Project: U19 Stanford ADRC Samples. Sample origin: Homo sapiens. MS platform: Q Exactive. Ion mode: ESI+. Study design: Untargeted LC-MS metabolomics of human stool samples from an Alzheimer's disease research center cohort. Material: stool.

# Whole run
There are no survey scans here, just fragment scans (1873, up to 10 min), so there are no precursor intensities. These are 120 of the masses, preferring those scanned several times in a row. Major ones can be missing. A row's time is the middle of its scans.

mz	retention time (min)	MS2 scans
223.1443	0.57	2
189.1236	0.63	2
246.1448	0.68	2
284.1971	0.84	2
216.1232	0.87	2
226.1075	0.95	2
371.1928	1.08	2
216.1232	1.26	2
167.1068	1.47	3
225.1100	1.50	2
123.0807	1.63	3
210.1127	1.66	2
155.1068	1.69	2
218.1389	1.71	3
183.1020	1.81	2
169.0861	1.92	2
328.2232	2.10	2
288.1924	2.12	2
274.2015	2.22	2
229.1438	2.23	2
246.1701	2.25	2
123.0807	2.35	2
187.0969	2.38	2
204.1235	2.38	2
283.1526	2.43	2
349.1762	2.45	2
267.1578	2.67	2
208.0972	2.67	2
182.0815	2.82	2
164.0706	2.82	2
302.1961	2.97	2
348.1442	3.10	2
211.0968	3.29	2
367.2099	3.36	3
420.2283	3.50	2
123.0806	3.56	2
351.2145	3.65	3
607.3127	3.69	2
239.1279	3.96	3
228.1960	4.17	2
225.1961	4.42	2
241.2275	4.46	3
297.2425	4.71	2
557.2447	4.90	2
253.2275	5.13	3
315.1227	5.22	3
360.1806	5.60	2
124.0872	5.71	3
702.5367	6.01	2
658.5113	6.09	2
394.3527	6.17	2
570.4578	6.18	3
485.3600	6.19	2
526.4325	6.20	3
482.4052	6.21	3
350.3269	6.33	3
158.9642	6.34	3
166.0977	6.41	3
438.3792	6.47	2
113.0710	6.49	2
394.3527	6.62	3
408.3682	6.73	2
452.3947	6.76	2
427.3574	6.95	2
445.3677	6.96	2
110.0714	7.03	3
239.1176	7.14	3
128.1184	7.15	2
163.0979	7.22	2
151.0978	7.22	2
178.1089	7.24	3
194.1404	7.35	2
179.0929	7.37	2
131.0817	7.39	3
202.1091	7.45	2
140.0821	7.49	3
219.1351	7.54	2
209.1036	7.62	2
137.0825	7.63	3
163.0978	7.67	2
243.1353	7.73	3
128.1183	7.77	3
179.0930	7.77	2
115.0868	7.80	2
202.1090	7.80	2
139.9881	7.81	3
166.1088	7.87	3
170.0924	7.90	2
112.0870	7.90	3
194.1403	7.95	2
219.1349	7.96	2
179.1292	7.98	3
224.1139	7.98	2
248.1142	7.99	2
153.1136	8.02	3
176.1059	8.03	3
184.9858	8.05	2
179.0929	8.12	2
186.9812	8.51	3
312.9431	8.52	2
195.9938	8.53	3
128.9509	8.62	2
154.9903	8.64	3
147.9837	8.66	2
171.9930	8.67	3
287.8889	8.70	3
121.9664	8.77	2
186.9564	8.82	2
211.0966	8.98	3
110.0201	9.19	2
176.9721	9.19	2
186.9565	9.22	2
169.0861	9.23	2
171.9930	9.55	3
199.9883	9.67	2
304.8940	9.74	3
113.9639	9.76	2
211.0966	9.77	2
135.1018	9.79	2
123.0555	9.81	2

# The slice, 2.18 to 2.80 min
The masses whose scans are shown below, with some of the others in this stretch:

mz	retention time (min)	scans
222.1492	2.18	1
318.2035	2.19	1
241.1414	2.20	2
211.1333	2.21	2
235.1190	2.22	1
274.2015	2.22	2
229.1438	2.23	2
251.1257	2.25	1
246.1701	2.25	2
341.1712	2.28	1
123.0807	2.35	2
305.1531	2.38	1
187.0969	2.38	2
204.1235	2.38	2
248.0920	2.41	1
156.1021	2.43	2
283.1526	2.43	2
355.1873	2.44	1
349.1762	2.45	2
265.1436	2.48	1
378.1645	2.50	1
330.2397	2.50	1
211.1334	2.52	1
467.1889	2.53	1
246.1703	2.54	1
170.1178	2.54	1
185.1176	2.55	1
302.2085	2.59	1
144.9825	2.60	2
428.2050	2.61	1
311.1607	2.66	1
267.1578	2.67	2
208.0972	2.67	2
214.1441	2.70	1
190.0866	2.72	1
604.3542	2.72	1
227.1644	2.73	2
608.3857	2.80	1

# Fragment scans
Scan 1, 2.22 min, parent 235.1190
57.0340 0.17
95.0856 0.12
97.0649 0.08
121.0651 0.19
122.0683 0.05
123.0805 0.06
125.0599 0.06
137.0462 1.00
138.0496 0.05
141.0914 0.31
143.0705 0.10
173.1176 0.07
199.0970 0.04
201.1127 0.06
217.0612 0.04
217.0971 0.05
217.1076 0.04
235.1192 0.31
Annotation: Tentative composition C11H15N4O2+. Estimated probability 0.65.
Peak assignments:
m/z 57.0340 C3H5O+
m/z 95.0856 C7H11+
m/z 97.0649 C6H9O+
m/z 121.0651 C8H9O+
m/z 123.0805 C8H11O+
m/z 125.0599 C7H9O2+
m/z 137.0462 C5H5N4O+ (loss of C6H10O)
m/z 141.0914 C8H13O2+ (loss of C3H2N4)
m/z 235.1192 precursor
Chance of each structure for C11H14N4O2 [M+H]+:
3-(6-oxo-1H-purin-7-yl)hexanal, CCCC(CC=O)n1cnc2nc[nH]c(=O)c21: 14%
3-(6-oxo-1H-purin-9-yl)hexanal, CCCC(CC=O)n1cnc2c(=O)[nH]cnc21: 8%
something else: 78%

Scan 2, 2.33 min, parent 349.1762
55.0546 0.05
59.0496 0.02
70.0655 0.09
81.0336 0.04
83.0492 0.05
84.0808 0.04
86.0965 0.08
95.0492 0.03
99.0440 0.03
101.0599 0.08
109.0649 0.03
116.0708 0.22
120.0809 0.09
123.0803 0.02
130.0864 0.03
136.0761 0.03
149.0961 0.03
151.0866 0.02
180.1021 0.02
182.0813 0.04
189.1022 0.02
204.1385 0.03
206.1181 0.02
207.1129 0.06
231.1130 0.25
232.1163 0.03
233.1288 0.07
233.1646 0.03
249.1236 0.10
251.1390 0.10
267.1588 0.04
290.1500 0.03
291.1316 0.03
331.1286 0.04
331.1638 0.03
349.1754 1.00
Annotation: Tentative composition C18H25N2O5+. Estimated probability 0.77.
Peak assignments:
m/z 55.0546 C4H7+
m/z 59.0496 C3H7O+
m/z 70.0655 C4H8N+
m/z 81.0336 C5H5O+
m/z 83.0492 C5H7O+
m/z 84.0808 C5H10N+
m/z 86.0965 C5H12N+
m/z 95.0492 C6H7O+
m/z 99.0440 C5H7O2+
m/z 101.0599 C5H9O2+
m/z 109.0649 C7H9O+
m/z 116.0708 C5H10NO2+
m/z 120.0809 C8H10N+
m/z 123.0803 C8H11O+
m/z 130.0864 C6H12NO2+
m/z 136.0761 C8H10NO+
m/z 149.0961 C10H13O+
m/z 151.0866 C8H11N2O+
m/z 180.1021 C10H14NO2+
m/z 182.0813 C9H12NO3+
m/z 189.1022 C11H13N2O+
m/z 204.1385 C13H18NO+
m/z 206.1181 C12H16NO2+
m/z 207.1129 C11H15N2O2+
m/z 231.1130 C13H15N2O2+
m/z 233.1288 C13H17N2O2+
m/z 233.1646 C14H21N2O+
m/z 249.1236 C13H17N2O3+
m/z 251.1390 C13H19N2O3+ (loss of C5H6O2)
m/z 267.1588 C15H23O4+ (loss of C3H2N2O)
m/z 349.1754 precursor

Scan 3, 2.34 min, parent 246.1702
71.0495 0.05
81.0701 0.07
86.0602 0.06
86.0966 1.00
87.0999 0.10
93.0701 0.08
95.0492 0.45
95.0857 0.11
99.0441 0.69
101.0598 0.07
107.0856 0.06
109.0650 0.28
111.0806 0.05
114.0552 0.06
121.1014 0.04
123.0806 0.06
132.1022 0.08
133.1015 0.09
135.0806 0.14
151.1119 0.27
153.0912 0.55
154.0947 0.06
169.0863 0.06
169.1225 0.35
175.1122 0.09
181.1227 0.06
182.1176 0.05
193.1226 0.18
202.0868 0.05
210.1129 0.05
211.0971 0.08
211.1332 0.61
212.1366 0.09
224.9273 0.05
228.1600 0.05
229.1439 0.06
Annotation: The ion is C12H24NO4+. Estimated probability 1.00.
Peak assignments:
m/z 71.0495 C4H7O+
m/z 81.0701 C6H9+
m/z 93.0701 C7H9+
m/z 95.0492 C6H7O+
m/z 95.0857 C7H11+
m/z 99.0441 C5H7O2+
m/z 101.0598 C5H9O2+
m/z 107.0856 C8H11+
m/z 109.0650 C7H9O+
m/z 111.0806 C7H11O+
m/z 121.1014 C9H13+
m/z 123.0806 C8H11O+
m/z 133.1015 C10H13+
m/z 135.0806 C9H11O+
m/z 151.1119 C10H15O+
m/z 153.0912 C9H13O2+
m/z 169.0863 C9H13O3+
m/z 169.1225 C10H17O2+ (loss of C2H7NO2)
m/z 175.1122 C12H15O+
m/z 181.1227 C11H17O2+
m/z 182.1176 C10H16NO2+
m/z 193.1226 C12H17O2+ (loss of 2 H2O + NH3)
m/z 211.1332 C12H19O3+ (loss of H2O + NH3)
m/z 228.1600 C12H22NO3+ (loss of H2O)
m/z 229.1439 C12H21O4+ (loss of NH3)

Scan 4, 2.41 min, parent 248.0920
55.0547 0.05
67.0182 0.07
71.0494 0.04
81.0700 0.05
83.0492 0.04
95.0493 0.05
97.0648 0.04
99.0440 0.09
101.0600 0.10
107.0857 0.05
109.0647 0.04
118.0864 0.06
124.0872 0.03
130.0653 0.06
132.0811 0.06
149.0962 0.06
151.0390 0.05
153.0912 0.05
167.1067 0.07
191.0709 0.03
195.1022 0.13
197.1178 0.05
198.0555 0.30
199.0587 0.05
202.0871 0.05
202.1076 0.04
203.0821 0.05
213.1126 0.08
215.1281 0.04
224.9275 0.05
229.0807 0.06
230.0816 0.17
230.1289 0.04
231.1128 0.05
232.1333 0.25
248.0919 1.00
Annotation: Tentative composition C13H14NO4+. Estimated probability 0.83.
Peak assignments:
m/z 55.0547 C4H7+
m/z 67.0182 C4H3O+
m/z 71.0494 C4H7O+
m/z 81.0700 C6H9+
m/z 83.0492 C5H7O+
m/z 95.0493 C6H7O+
m/z 97.0648 C6H9O+
m/z 99.0440 C5H7O2+
m/z 101.0600 C5H9O2+
m/z 107.0857 C8H11+
m/z 109.0647 C7H9O+
m/z 130.0653 C9H8N+
m/z 132.0811 C9H10N+
m/z 149.0962 C10H13O+ (loss of C3HNO3)
m/z 151.0390 C8H7O3+ (loss of C5H7NO)
m/z 191.0709 C11H11O3+ (loss of C2H3NO)
m/z 198.0555 C12H8NO2+
m/z 202.0871 C12H12NO2+ (loss of CH2O2)
m/z 230.0816 C13H12NO3+ (loss of H2O)
m/z 248.0919 precursor

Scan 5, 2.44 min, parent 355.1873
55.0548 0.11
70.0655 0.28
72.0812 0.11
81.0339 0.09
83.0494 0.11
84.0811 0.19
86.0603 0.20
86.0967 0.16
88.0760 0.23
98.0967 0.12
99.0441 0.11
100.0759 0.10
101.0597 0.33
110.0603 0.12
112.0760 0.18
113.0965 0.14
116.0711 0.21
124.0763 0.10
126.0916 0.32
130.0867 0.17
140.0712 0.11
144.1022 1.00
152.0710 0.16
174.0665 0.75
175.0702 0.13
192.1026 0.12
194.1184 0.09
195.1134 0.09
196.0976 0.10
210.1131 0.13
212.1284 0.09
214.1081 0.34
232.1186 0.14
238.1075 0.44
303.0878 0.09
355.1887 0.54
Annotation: By mass alone: 152.0710 C8H10NO2+, 144.1022 C7H14NO2+, 140.0712 C7H10NO2+, 130.0867 C6H12NO2+, 126.0916 C7H12NO+, 124.0763 C7H10NO+, 116.0711 C5H10NO2+, 113.0965 C7H13O+, 112.0760 C6H10NO+, 110.0603 C6H8NO+, 101.0597 C5H9O2+, 100.0759 C5H10NO+, 99.0441 C5H7O2+, 98.0967 C6H12N+, 88.0760 C4H10NO+, 86.0967 C5H12N+, 86.0603 C4H8NO+, 84.0811 C5H10N+, 83.0494 C5H7O+, 81.0339 C5H5O+, 72.0812 C4H10N+, 70.0655 C4H8N+, 55.0548 C4H7+. Often a marker: 86.0967 (leucine or isoleucine immonium), 84.0811 (lysine or pipecolate immonium), 70.0655 (proline immonium); isomers are possible. No formula scored well. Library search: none.

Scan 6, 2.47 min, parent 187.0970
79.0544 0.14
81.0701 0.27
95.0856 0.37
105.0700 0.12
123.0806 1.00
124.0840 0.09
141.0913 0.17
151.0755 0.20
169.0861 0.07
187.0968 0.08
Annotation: The ion is C9H15O4+. Estimated probability 1.00.
Peak assignments:
m/z 79.0544 C6H7+
m/z 81.0701 C6H9+
m/z 95.0856 C7H11+ (loss of C2H4O4)
m/z 105.0700 C8H9+
m/z 123.0806 C8H11O+ (loss of CH2O2 + H2O)
m/z 141.0913 C8H13O2+ (loss of CH2O2)
m/z 151.0755 C9H11O2+ (loss of 2 H2O)
m/z 169.0861 C9H13O3+ (loss of H2O)
m/z 187.0968 precursor

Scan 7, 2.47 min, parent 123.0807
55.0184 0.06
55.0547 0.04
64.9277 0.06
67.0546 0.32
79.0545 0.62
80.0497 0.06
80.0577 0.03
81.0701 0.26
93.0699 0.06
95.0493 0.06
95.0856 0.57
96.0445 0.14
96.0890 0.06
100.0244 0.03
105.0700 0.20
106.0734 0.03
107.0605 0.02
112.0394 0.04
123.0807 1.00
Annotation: The ion is C8H11O+. Estimated probability 1.00.
Peak assignments:
m/z 55.0184 C3H3O+ (loss of C5H8)
m/z 55.0547 C4H7+ (loss of C4H4O)
m/z 67.0546 C5H7+ (loss of C3H4O)
m/z 79.0545 C6H7+ (loss of C2H4O)
m/z 81.0701 C6H9+ (loss of C2H2O)
m/z 93.0699 C7H9+ (loss of CH2O)
m/z 95.0493 C6H7O+ (loss of C2H4)
m/z 95.0856 C7H11+ (loss of CO)
m/z 105.0700 C8H9+ (loss of H2O)
m/z 123.0807 precursor

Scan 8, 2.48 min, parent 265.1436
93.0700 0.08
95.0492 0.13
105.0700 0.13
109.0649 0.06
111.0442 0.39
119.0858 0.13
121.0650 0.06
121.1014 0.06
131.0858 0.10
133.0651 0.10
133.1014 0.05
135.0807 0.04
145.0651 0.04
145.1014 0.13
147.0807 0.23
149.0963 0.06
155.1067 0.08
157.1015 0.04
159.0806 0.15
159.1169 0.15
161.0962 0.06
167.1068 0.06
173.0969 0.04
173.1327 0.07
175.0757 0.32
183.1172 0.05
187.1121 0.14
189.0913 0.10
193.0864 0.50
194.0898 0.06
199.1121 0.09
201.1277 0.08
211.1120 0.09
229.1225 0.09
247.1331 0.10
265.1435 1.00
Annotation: The ion is C15H21O4+. Estimated probability 1.00.
Peak assignments:
m/z 93.0700 C7H9+
m/z 95.0492 C6H7O+
m/z 105.0700 C8H9+
m/z 109.0649 C7H9O+
m/z 111.0442 C6H7O2+
m/z 119.0858 C9H11+
m/z 121.0650 C8H9O+
m/z 121.1014 C9H13+
m/z 131.0858 C10H11+
m/z 133.0651 C9H9O+
m/z 133.1014 C10H13+
m/z 135.0807 C9H11O+
m/z 145.0651 C10H9O+
m/z 145.1014 C11H13+
m/z 147.0807 C10H11O+
m/z 149.0963 C10H13O+
m/z 155.1067 C9H15O2+
m/z 157.1015 C12H13+
m/z 159.0806 C11H11O+
m/z 159.1169 C12H15+
m/z 161.0962 C11H13O+
m/z 167.1068 C10H15O2+ (loss of C5H6O2)
m/z 173.0969 C12H13O+ (loss of C3H8O3)
m/z 173.1327 C13H17+ (loss of C2H4O4)
m/z 175.0757 C11H11O2+ (loss of C4H10O2)
m/z 183.1172 C14H15+
m/z 187.1121 C13H15O+ (loss of C2H6O3)
m/z 189.0913 C12H13O2+ (loss of C3H8O2)
m/z 193.0864 C11H13O3+ (loss of C4H8O)
m/z 199.1121 C14H15O+
m/z 201.1277 C14H17O+ (loss of CH2O2 + H2O)
m/z 211.1120 C15H15O+ (loss of 3 H2O)
m/z 229.1225 C15H17O2+ (loss of 2 H2O)
m/z 247.1331 C15H19O3+ (loss of H2O)
m/z 265.1435 precursor

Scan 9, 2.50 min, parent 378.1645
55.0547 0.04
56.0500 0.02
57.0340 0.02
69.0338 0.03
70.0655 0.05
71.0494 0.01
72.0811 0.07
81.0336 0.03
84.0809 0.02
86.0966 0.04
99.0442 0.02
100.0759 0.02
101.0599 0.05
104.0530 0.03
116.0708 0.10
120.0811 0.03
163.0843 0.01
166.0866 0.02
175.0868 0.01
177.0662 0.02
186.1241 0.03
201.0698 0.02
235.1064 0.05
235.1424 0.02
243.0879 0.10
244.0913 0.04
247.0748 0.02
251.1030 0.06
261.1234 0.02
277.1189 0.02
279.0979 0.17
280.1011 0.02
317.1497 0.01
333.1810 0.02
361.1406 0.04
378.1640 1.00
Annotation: By mass alone: 120.0811 C8H10N+, 116.0708 C5H10NO2+, 101.0599 C5H9O2+, 100.0759 C5H10NO+, 99.0442 C5H7O2+, 86.0966 C5H12N+, 84.0809 C5H10N+, 81.0336 C5H5O+, 72.0811 C4H10N+, 71.0494 C4H7O+, 70.0655 C4H8N+, 69.0338 C4H5O+, 57.0340 C3H5O+, 56.0500 C3H6N+, 55.0547 C4H7+. Often a marker: 120.0811 (phenylalanine immonium), 86.0966 (leucine or isoleucine immonium), 70.0655 (proline immonium); isomers are possible. Tentative formulas, best first: C14H30NNaO7P+ 0.32; C16H25N3NaO6+ 0.14. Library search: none.

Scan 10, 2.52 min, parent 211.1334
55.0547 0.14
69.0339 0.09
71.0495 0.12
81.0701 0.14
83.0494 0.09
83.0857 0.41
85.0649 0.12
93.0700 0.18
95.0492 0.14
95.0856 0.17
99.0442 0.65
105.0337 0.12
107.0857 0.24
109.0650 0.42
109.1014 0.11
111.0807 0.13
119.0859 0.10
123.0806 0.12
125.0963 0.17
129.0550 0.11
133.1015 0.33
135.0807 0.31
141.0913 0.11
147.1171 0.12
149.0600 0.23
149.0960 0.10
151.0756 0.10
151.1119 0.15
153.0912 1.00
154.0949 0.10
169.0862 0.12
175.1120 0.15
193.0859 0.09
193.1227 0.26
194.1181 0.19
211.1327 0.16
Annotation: The ion is C12H19O3+. Estimated probability 1.00.
Peak assignments:
m/z 55.0547 C4H7+
m/z 69.0339 C4H5O+
m/z 71.0495 C4H7O+
m/z 81.0701 C6H9+
m/z 83.0494 C5H7O+
m/z 83.0857 C6H11+
m/z 85.0649 C5H9O+
m/z 93.0700 C7H9+
m/z 95.0492 C6H7O+
m/z 95.0856 C7H11+
m/z 99.0442 C5H7O2+
m/z 105.0337 C7H5O+
m/z 107.0857 C8H11+
m/z 109.0650 C7H9O+
m/z 109.1014 C8H13+
m/z 111.0807 C7H11O+
m/z 119.0859 C9H11+ (loss of C3H8O3)
m/z 123.0806 C8H11O+ (loss of C4H8O2)
m/z 125.0963 C8H13O+ (loss of C4H6O2)
m/z 129.0550 C6H9O3+ (loss of C6H10)
m/z 133.1015 C10H13+ (loss of C2H6O3)
m/z 135.0807 C9H11O+ (loss of C3H8O2)
m/z 141.0913 C8H13O2+ (loss of C4H6O)
m/z 147.1171 C11H15+ (loss of CH2O2 + H2O)
m/z 149.0600 C9H9O2+
m/z 149.0960 C10H13O+ (loss of C2H6O2)
m/z 151.0756 C9H11O2+ (loss of C3H8O)
m/z 151.1119 C10H15O+ (loss of C2H4O2)
m/z 153.0912 C9H13O2+ (loss of C3H6O)
m/z 169.0862 C9H13O3+ (loss of C3H6)
m/z 175.1120 C12H15O+ (loss of 2 H2O)
m/z 193.1227 C12H17O2+ (loss of H2O)
m/z 211.1327 precursor

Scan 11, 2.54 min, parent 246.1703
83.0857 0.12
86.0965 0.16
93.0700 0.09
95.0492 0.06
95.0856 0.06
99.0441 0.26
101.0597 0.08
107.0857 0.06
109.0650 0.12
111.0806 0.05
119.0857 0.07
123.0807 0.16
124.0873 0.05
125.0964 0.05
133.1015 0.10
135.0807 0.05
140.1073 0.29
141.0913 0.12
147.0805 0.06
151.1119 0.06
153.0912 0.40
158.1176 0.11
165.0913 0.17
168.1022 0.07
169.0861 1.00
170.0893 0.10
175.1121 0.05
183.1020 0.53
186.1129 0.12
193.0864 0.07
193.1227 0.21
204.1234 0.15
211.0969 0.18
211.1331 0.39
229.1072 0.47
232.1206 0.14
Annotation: The ion is C12H24NO4+. Estimated probability 1.00.
Peak assignments:
m/z 83.0857 C6H11+
m/z 93.0700 C7H9+
m/z 95.0492 C6H7O+
m/z 95.0856 C7H11+
m/z 99.0441 C5H7O2+
m/z 101.0597 C5H9O2+
m/z 107.0857 C8H11+
m/z 109.0650 C7H9O+
m/z 111.0806 C7H11O+
m/z 119.0857 C9H11+
m/z 123.0807 C8H11O+
m/z 125.0964 C8H13O+
m/z 133.1015 C10H13+
m/z 135.0807 C9H11O+
m/z 141.0913 C8H13O2+
m/z 147.0805 C10H11O+
m/z 151.1119 C10H15O+
m/z 153.0912 C9H13O2+
m/z 158.1176 C8H16NO2+ (loss of C4H8O2)
m/z 165.0913 C10H13O2+
m/z 168.1022 C9H14NO2+
m/z 169.0861 C9H13O3+
m/z 175.1121 C12H15O+
m/z 183.1020 C10H15O3+
m/z 186.1129 C9H16NO3+ (loss of C3H8O)
m/z 193.1227 C12H17O2+ (loss of 2 H2O + NH3)
m/z 204.1234 C9H18NO4+ (loss of C3H6)
m/z 211.1331 C12H19O3+ (loss of H2O + NH3)

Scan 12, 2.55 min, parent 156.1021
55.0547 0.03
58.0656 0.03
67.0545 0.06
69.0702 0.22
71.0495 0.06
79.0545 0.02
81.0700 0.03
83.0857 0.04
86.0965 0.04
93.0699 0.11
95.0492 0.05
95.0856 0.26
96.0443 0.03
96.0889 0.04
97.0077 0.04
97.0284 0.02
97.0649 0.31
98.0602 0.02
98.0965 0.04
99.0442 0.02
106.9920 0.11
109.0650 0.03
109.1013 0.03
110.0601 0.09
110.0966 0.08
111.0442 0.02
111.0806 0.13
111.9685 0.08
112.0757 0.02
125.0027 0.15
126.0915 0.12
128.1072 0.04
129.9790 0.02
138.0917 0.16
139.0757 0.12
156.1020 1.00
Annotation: The ion is C8H14NO2+. Estimated probability 0.99.
Peak assignments:
m/z 55.0547 C4H7+
m/z 58.0656 C3H8N+ (loss of C5H6O2)
m/z 67.0545 C5H7+ (loss of C3H7NO2)
m/z 69.0702 C5H9+ (loss of C3H5NO2)
m/z 71.0495 C4H7O+ (loss of C4H7NO)
m/z 79.0545 C6H7+ (loss of C2H7NO2)
m/z 81.0700 C6H9+ (loss of C2H5NO2)
m/z 83.0857 C6H11+ (loss of C2H3NO2)
m/z 86.0965 C5H12N+ (loss of C3H2O2)
m/z 93.0699 C7H9+ (loss of CH5NO2)
m/z 95.0492 C6H7O+ (loss of C2H7NO)
m/z 95.0856 C7H11+ (loss of CH3NO2)
m/z 96.0443 C5H6NO+ (loss of C3H8O)
m/z 97.0284 C5H5O2+ (loss of C3H9N)
m/z 97.0649 C6H9O+ (loss of C2H5NO)
m/z 98.0602 C5H8NO+ (loss of C3H6O)
m/z 98.0965 C6H12N+ (loss of C2H2O2)
m/z 99.0442 C5H7O2+ (loss of C3H7N)
m/z 109.0650 C7H9O+ (loss of CH5NO)
m/z 110.0601 C6H8NO+ (loss of C2H6O)
m/z 110.0966 C7H12N+ (loss of CH2O2)
m/z 111.0442 C6H7O2+ (loss of C2H7N)
m/z 111.0806 C7H11O+ (loss of CH3NO)
m/z 112.0757 C6H10NO+ (loss of C2H4O)
m/z 126.0915 C7H12NO+ (loss of CH2O)
m/z 128.1072 C7H14NO+ (loss of CO)
m/z 138.0917 C8H12NO+ (loss of H2O)
m/z 139.0757 C8H11O2+ (loss of NH3)
m/z 156.1020 precursor

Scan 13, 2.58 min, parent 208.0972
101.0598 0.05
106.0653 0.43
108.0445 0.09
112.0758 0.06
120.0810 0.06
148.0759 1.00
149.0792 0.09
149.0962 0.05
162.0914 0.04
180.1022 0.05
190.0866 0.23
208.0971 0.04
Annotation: The ion is C11H14NO3+. Estimated probability 1.00.
Peak assignments:
m/z 101.0598 C5H9O2+
m/z 106.0653 C7H8N+
m/z 108.0445 C6H6NO+
m/z 112.0758 C6H10NO+ (loss of C5H4O2)
m/z 120.0810 C8H10N+ (loss of C3H4O3)
m/z 148.0759 C9H10NO+ (loss of C2H4O2)
m/z 149.0962 C10H13O+ (loss of CHNO2)
m/z 162.0914 C10H12NO+ (loss of CH2O2)
m/z 180.1022 C10H14NO2+ (loss of CO)
m/z 190.0866 C11H12NO2+ (loss of H2O)
m/z 208.0971 precursor

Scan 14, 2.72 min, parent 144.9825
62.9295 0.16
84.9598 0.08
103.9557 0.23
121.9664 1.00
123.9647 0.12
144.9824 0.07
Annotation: Likely inorganic or metal-containing ion. Estimated probability 0.80.

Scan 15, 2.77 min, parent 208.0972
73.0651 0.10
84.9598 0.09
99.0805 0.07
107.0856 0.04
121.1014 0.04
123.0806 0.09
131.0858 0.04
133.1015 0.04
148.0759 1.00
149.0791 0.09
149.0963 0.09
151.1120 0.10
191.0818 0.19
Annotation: Tentative composition C11H14NO3+. Estimated probability 0.66.
Peak assignments:
m/z 73.0651 C4H9O+
m/z 99.0805 C6H11O+
m/z 107.0856 C8H11+
m/z 121.1014 C9H13+ (loss of C2HNO3)
m/z 123.0806 C8H11O+ (loss of C3H3NO2)
m/z 131.0858 C10H11+ (loss of CH3NO3)
m/z 133.1015 C10H13+ (loss of CHNO3)
m/z 148.0759 C9H10NO+ (loss of C2H4O2)
m/z 149.0963 C10H13O+ (loss of CHNO2)

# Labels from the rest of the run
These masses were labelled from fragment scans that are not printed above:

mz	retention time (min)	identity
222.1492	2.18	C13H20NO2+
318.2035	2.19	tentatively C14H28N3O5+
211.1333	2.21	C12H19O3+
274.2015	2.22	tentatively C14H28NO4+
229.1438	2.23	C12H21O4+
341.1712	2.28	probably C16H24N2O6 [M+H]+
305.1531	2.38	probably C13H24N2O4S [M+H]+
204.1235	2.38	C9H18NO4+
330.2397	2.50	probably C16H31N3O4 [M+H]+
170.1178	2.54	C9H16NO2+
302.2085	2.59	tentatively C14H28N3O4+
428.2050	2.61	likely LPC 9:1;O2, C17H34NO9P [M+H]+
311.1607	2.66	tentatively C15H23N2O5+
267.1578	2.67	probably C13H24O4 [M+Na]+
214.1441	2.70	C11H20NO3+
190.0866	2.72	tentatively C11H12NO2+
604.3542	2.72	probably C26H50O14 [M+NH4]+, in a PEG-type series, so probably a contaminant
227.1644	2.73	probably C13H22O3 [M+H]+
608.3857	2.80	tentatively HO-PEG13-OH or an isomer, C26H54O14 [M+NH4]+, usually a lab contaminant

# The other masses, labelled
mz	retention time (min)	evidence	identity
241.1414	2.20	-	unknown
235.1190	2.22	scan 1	tentatively C11H15N4O2+
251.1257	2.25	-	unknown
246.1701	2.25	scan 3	C12H24NO4+
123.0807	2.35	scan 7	C8H11O+
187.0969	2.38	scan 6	C9H15O4+
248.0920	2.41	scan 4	tentatively C13H14NO4+
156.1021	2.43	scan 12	C8H14NO2+
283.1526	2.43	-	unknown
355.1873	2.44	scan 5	unknown
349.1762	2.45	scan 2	tentatively C18H25N2O5+
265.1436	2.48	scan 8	C15H21O4+
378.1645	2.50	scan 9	unknown
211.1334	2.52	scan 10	C12H19O3+
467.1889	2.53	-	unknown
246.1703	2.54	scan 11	C12H24NO4+
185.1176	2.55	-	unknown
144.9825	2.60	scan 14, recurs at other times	probably an inorganic or metal-containing ion (perhaps background, or a peak's tail)
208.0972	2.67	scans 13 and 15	C11H14NO3+